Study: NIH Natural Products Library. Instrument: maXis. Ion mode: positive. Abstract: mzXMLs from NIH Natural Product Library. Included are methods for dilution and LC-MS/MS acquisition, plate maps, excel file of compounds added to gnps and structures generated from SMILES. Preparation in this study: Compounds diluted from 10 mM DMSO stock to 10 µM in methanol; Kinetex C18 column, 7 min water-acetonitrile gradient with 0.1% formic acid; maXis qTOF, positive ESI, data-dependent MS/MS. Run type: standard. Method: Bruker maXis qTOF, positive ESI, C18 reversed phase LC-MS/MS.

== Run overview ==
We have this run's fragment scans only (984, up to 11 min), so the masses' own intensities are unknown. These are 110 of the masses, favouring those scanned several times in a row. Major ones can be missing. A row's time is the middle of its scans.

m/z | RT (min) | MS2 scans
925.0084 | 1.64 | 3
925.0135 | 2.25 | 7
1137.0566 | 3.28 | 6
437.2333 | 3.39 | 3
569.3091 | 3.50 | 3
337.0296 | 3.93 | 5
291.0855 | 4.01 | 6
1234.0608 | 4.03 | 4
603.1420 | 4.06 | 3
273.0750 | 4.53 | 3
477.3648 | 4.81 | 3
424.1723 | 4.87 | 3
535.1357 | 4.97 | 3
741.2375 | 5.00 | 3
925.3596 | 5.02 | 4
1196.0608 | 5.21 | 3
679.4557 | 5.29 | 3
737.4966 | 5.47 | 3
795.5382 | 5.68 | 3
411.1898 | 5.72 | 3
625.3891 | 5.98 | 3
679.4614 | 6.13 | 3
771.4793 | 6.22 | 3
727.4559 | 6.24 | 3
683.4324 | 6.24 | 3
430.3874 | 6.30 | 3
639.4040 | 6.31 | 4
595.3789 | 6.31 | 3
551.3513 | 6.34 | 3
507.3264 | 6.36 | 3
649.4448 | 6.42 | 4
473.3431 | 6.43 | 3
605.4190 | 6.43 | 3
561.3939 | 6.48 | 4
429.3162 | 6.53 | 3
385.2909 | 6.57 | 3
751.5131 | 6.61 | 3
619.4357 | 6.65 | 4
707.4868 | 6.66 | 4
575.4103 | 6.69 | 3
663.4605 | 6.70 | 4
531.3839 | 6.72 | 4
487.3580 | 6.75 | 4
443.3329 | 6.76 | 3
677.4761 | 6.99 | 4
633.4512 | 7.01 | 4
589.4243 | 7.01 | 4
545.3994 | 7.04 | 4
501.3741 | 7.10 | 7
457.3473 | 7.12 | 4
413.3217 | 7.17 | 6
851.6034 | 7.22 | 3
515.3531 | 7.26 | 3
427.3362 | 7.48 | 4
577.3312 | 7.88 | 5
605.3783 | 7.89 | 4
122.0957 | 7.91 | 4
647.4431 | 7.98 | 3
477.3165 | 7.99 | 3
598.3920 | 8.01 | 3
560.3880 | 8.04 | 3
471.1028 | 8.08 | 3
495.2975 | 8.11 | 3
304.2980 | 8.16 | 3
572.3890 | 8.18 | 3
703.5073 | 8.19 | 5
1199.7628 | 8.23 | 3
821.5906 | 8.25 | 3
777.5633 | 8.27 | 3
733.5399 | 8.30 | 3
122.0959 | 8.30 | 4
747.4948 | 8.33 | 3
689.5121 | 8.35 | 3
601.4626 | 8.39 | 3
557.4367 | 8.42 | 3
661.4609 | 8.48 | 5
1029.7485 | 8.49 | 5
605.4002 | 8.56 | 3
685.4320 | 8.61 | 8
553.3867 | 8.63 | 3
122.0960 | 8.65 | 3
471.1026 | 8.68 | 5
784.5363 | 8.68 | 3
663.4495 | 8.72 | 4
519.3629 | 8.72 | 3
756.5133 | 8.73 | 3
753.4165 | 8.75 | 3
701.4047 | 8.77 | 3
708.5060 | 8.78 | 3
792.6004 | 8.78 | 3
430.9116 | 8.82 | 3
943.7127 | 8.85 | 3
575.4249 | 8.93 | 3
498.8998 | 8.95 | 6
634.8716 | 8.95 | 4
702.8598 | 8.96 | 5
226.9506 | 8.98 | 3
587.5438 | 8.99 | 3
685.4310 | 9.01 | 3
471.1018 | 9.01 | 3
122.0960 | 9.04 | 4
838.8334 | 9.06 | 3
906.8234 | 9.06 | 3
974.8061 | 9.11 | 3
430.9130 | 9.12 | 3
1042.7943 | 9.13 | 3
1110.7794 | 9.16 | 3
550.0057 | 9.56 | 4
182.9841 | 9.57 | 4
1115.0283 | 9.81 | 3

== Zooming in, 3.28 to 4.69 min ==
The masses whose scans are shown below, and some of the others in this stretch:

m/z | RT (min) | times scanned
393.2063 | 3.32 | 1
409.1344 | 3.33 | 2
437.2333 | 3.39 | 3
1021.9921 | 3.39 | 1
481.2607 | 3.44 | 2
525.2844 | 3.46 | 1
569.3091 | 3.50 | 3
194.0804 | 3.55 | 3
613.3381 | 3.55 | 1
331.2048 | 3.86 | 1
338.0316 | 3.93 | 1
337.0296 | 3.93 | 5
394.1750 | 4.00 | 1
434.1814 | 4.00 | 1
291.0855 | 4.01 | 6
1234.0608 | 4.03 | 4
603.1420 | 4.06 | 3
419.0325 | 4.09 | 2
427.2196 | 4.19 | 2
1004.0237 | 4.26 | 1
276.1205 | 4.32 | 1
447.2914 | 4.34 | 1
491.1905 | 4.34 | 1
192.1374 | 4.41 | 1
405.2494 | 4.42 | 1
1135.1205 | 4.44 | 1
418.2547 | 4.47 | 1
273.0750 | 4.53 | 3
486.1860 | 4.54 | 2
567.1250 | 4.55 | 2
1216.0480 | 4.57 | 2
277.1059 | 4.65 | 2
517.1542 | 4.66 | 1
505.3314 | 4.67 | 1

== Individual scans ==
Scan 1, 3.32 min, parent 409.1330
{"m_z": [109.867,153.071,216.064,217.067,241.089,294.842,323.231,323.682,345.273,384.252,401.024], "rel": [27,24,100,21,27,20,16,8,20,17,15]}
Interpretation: Ranked ion formulas (unconfirmed): C16H25O12+, score 0.14.

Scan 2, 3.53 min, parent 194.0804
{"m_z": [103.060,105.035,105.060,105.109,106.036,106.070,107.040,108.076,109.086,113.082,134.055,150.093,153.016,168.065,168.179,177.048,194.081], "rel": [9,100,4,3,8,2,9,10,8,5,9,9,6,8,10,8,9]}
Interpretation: Best ion formula, uncertain: C10H12NO3+. Class: Benzene and substituted derivatives.
Peak assignments: 194.081 precursor; 168.065 C8H10NO3+ (loss of C2H2); 150.093 C9H12NO+ (loss of CO2); 105.035 C7H5O+ (loss of C3H7NO2)

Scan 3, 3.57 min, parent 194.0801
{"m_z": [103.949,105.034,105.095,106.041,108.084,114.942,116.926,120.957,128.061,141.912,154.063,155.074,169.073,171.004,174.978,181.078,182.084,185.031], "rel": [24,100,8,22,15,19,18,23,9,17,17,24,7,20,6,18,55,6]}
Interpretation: Best ion formula, uncertain: C10H12NO3+. Some main peaks are unassigned, so the spectrum may be mixed.

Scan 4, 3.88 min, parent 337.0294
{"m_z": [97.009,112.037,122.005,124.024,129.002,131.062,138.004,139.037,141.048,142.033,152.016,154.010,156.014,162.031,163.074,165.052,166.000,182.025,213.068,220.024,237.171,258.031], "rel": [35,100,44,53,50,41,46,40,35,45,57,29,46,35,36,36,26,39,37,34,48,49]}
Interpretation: Best ion formula, uncertain: C14H13N2O4S2+. This scan alone may not settle the call.

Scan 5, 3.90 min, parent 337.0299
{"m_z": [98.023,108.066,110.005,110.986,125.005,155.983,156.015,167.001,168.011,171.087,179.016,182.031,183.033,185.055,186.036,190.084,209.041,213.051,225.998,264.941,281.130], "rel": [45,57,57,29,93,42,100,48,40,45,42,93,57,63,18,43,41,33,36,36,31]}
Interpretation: C14H13N2O4S2+; most likely C14H12N2O4S2 as [M+H]+. No structure assigned.
Possible structures for C14H12N2O4S2 [M+H]+ (probability): O=C(Cc1cccs1)NC1C(=O)N2C3=C(COC3=O)CSC12 0.46; Cc1ccc(SSc2ccc(C)cc2[N+](=O)[O-])c([N+](=O)[O-])c1 0.04; something else 0.50
Peak assignments: 209.041 C9H9N2O2S+; 186.036 C11H8NS+; 185.055 C7H9N2O4+; 179.016 C9H7O2S+; 168.011 C7H6NO2S+; 125.005 C6H5OS+; 110.005 C5H4NS+; 98.023 C4H4NO2+

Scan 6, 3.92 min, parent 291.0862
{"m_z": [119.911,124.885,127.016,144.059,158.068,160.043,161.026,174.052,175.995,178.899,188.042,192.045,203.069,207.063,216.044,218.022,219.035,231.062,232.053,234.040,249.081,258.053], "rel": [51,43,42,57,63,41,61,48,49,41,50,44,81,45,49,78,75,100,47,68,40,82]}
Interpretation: C15H15O6+; most likely C15H14O6 as [M+H]+. No structure assigned. Some main peaks are unassigned, so the spectrum may be mixed.

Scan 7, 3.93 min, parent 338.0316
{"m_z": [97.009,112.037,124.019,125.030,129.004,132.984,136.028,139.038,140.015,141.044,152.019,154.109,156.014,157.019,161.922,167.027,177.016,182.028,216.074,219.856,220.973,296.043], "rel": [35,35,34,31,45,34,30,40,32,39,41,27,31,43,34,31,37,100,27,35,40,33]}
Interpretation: Best ion formula, uncertain: C14H13N2O4S2+. The selected precursor is its M+1 isotope peak.

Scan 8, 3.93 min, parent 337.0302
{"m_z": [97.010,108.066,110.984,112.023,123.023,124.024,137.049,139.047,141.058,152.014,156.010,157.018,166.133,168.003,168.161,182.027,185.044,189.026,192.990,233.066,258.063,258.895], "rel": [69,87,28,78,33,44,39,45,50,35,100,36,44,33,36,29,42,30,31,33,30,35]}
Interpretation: Best ion formula, uncertain: C14H13N2O4S2+.
Possible structures (probability): O=C(Cc1cccs1)NC1C(=O)N2C3=C(COC3=O)CSC12 as [M+H]+ 0.38; O=C(Cc1cccs1)NC1C(=O)N2C(C(=O)O)=C(CO)CSC12 as [M+H-H2O]+ 0.03; something else 0.59
Peak assignments: 233.066 C13H13O2S+; 192.990 C8H5N2S2+; 182.027 C8H8NO2S+; 156.010 C6H6NO2S+; 112.023 C5H6NS+; 97.010 C5H5S+

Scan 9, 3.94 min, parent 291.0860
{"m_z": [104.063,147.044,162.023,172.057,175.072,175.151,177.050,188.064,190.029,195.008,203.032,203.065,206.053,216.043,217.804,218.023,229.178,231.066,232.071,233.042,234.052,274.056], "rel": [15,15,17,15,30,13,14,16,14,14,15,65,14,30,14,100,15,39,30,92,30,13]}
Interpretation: Likely Fonsecin, COc1cc(O)cc2cc3c(c(O)c12)C(=O)CC(C)(O)O3 or a close isomer (C15H14O6, [M+H]+). Some main peaks are unassigned, so the spectrum may be mixed.

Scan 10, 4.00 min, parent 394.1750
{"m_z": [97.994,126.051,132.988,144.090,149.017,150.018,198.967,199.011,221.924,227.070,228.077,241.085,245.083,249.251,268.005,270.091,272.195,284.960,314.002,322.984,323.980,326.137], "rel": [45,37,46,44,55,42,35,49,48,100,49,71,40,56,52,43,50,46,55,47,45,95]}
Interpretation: [M+H]+ of C22H23N3O4; a weak lead is Cc1coc2cc3oc(=O)c(CCC(=O)NCCCn4ccnc4)c(C)c3cc12 or something close to it. Some main peaks are unassigned, so the spectrum may be mixed.

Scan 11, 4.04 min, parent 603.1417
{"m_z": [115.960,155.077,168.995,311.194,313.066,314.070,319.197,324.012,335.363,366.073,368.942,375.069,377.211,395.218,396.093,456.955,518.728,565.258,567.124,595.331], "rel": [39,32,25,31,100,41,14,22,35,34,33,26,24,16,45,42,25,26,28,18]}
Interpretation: Comes out with scan 9, and together they fit one molecule, C15H14O6, as [M+H]+ there and [2M+Na]+ here. The ion is then C30H28NaO12+.

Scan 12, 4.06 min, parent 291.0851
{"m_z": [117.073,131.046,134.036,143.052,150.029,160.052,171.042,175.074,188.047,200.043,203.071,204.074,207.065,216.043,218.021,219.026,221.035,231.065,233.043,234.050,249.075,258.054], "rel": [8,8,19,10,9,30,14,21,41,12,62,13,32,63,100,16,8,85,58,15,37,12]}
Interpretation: Level 3: C15H14O6 | [M+H]+ | Fonsecin or isomer | COc1cc(O)cc2cc3c(c(O)c12)C(=O)CC(C)(O)O3.
Peak assignments: 249.075 C13H13O5+ (loss of C2H2O); 233.043 C12H9O5+ (loss of C3H6O); 231.065 C13H11O4+ (loss of C2H4O2); 207.065 C11H11O4+ (loss of C4H4O2); 203.071 C12H11O3+ (loss of C3H4O3); 175.074 C11H11O2+

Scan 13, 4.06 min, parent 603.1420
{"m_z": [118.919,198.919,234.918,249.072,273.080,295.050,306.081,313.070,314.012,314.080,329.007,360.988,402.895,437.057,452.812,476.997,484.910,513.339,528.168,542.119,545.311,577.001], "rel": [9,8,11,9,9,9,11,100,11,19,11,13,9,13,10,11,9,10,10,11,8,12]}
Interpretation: Comes out with scan 9, and the two masses fit one molecule, C15H14O6, as [M+H]+ there and [2M+Na]+ here. [2M+Na]+ of C15H14O6; a weak lead is Fonsecin, COc1cc(O)cc2cc3c(c(O)c12)C(=O)CC(C)(O)O3 or something close to it. Another ion of the same compound would help confirm this.
Peak assignments: 437.057 C22H13O10+; 273.080 C8H17O10+

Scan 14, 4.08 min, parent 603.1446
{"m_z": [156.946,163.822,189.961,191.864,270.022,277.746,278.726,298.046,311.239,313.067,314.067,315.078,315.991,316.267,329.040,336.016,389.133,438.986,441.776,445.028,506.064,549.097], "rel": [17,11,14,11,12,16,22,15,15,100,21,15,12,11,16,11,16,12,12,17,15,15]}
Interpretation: Elutes with scan 9, and together they fit one molecule, C15H14O6, as [M+H]+ there and [2M+Na]+ here. [2M+Na]+ of C15H14O6; a weak lead is Fonsecin, COc1cc(O)cc2cc3c(c(O)c12)C(=O)CC(C)(O)O3 or something close to it. Another ion of the same compound would help confirm this.
Peak assignments: 549.097 C26H22NaO12+ (loss of C4H6)

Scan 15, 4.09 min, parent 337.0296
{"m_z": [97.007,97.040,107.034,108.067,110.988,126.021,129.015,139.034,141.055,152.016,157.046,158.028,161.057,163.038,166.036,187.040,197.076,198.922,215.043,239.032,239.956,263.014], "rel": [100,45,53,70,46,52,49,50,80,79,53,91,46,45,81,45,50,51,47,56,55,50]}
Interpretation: Best ion formula, uncertain: C14H13N2O4S2+. This scan alone may not settle the call.
Peak assignments: 187.040 C11H7O3+; 163.038 C9H7O3+; 158.028 C6H8NO2S+; 152.016 C7H6NOS+; 141.055 C7H9O3+; 107.034 C3H7O4+; 97.040 C4H5N2O+

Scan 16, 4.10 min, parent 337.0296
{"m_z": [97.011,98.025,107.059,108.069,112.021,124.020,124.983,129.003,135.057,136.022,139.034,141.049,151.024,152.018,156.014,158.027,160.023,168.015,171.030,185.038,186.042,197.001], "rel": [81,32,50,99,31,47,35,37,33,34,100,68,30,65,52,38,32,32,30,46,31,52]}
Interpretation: By mass alone: 98.025 C4H4NO2+. Ranked ion formulas (unconfirmed): C14H13N2O4S2+, score 0.14.

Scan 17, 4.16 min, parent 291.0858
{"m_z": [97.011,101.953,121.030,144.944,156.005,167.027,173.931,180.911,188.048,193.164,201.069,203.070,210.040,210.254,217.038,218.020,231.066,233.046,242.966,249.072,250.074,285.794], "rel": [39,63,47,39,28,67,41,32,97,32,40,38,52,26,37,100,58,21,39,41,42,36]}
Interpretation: Best ion formula, uncertain: C15H15O6+. Some main peaks are unassigned, so the spectrum may be mixed.

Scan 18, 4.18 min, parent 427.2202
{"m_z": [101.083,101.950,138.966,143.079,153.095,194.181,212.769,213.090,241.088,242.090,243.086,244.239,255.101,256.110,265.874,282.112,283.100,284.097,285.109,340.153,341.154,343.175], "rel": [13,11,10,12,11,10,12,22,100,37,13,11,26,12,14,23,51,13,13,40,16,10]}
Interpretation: [M+H]+ of C24H30N2O5; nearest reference Cc1coc2c(C)c3oc(=O)c(CCC(=O)NCCCN4CCOCC4)c(C)c3cc12, or a close isomer. Ambiguous: Cc1oc2cc3oc(=O)c(CCC(=O)NCCCN4CCOCC4)c(C)c3cc2c1C fits too.
Peak assignments: 340.153 C20H22NO4+ (loss of C4H9NO); 283.100 C17H15O4+; 282.112 C17H16NO3+; 241.088 C15H13O3+

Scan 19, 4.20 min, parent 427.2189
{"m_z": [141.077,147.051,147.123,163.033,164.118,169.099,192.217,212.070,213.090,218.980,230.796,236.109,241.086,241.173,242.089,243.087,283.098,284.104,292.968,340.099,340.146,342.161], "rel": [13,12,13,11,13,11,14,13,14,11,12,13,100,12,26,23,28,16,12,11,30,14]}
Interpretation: [M+H]+ of C24H30N2O5; a weak lead is Cc1oc2cc3oc(=O)c(CCC(=O)NCCCN4CCOCC4)c(C)c3cc2c1C or something close to it.
Possible structures for C24H30N2O5 [M+H]+ (probability): Cc1oc2cc3oc(=O)c(CCC(=O)NCCCN4CCOCC4)c(C)c3cc2c1C 0.21; Cc1coc2c(C)c3oc(=O)c(CCC(=O)NCCCN4CCOCC4)c(C)c3cc12 0.04; something else 0.75
Peak assignments: 283.098 C17H15O4+; 241.173 C16H21N2+; 241.086 C15H13O3+; 236.109 C16H14NO+; 213.090 C14H13O2+; 212.070 C13H10NO2+; 169.099 C8H13N2O2+

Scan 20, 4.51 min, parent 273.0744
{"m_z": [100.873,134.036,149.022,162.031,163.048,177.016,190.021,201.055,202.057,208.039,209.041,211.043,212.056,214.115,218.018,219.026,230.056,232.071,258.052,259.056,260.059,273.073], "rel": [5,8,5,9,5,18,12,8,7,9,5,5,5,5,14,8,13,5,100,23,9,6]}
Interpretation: Ion formula C15H13O5+; adduct and structure open.
Peak assignments: 201.055 C12H9O3+ (loss of C3H4O2); 149.022 C8H5O3+

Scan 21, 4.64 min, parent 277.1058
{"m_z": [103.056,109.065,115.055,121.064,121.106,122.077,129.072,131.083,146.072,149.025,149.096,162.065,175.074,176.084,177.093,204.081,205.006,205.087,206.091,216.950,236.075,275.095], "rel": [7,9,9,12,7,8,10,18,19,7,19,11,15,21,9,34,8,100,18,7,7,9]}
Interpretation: C15H17O5+; most likely C15H16O5 as [M+H]+. No structure assigned.
Possible structures for C15H16O5 [M+H]+ (probability): 2-(4-ethyl-7-methyl-2-oxochromen-5-yl)oxypropanoic acid, CCc1cc(=O)oc2cc(C)cc(OC(C)C(=O)O)c12 0.20; 2-(4-ethyl-8-methyl-2-oxochromen-7-yl)oxypropanoic acid, CCc1cc(=O)oc2c(C)c(OC(C)C(=O)O)ccc12 0.11; 2-(3,4,7-trimethyl-2-oxochromen-5-yl)oxypropanoic acid, Cc1cc(OC(C)C(=O)O)c2c(C)c(C)c(=O)oc2c1 0.08; something else 0.61
Peak assignments: 205.087 C12H13O3+ (loss of C3H4O2); 177.093 C11H13O2+; 175.074 C11H11O2+; 149.096 C10H13O+; 149.025 C8H5O3+; 129.072 C10H9+; 121.064 C8H9O+; 115.055 C9H7+; 109.065 C7H9O+; 103.056 C8H7+

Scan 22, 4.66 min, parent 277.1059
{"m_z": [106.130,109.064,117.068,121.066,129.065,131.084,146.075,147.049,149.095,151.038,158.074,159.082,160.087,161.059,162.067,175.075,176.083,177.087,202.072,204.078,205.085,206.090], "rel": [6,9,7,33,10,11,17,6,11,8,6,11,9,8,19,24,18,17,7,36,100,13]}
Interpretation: Best ion formula, uncertain: C15H17O5+.
Possible structures for C15H16O5 [M+H]+ (probability): 2-(4-ethyl-7-methyl-2-oxochromen-5-yl)oxypropanoic acid, CCc1cc(=O)oc2cc(C)cc(OC(C)C(=O)O)c12 0.20; 2-(3,4,7-trimethyl-2-oxochromen-5-yl)oxypropanoic acid, Cc1cc(OC(C)C(=O)O)c2c(C)c(C)c(=O)oc2c1 0.11; 2-(4-ethyl-8-methyl-2-oxochromen-7-yl)oxypropanoic acid, CCc1cc(=O)oc2c(C)c(OC(C)C(=O)O)ccc12 0.04; something else 0.65
Peak assignments: 205.085 C12H13O3+ (loss of C3H4O2); 175.075 C11H11O2+; 161.059 C10H9O2+; 159.082 C11H11O+; 151.038 C8H7O3+; 149.095 C10H13O+; 131.084 C10H11+; 121.066 C8H9O+; 109.064 C7H9O+

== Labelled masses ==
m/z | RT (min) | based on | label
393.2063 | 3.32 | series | likely a PEG-type polymer or detergent, one of a series 44.026 Da apart in neutral mass
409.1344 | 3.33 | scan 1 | unknown
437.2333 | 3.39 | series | likely a PEG-type polymer or detergent, one of a series 44.026 Da apart in neutral mass
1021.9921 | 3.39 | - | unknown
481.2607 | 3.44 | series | likely a PEG-type polymer or detergent, one of a series 44.026 Da apart in neutral mass
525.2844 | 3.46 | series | likely a PEG-type polymer or detergent, one of a series 44.026 Da apart in neutral mass
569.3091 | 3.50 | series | likely a PEG-type polymer or detergent, one of a series 44.026 Da apart in neutral mass
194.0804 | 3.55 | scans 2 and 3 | tentatively C10H12NO3+
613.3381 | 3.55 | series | likely a PEG-type polymer or detergent, one of a series 44.026 Da apart in neutral mass
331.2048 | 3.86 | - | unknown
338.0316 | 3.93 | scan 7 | perhaps an isotope peak of C14H13N2O4S2+
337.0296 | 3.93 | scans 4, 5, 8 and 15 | probably C14H12N2O4S2 [M+H]+
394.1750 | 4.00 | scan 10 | tentatively Cc1coc2cc3oc(=O)c(CCC(=O)NCCCn4ccnc4)c(C)c3cc12 or an isomer, C22H23N3O4 [M+H]+ (the spectrum may be mixed)
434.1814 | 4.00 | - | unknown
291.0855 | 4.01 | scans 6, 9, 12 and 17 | likely Fonsecin or an isomer, C15H14O6 [M+H]+ (the spectrum may be mixed)
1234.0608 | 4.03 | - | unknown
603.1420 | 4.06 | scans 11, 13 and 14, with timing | probably [2M+Na]+ of the molecule that gives 291.0855 (likely Fonsecin or an isomer)
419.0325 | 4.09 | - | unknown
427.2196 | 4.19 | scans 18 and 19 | tentatively Cc1coc2c(C)c3oc(=O)c(CCC(=O)NCCCN4CCOCC4)c(C)c3cc12 or an isomer, C24H30N2O5 [M+H]+
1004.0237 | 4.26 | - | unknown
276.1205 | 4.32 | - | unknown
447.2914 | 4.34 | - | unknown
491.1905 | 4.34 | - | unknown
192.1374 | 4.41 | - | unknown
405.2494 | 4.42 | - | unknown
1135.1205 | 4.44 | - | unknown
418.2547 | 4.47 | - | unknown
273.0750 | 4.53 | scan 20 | C15H13O5+
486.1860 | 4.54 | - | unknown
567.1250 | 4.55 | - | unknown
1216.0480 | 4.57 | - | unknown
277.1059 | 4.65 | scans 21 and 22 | probably C15H16O5 [M+H]+
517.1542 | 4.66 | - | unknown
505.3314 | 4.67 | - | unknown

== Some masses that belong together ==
- At 4.01 min, 2 masses probably come from one molecule, likely Fonsecin or an isomer (C15H14O6): 291.0855 [M+H]+ and 603.1420 [2M+Na]+.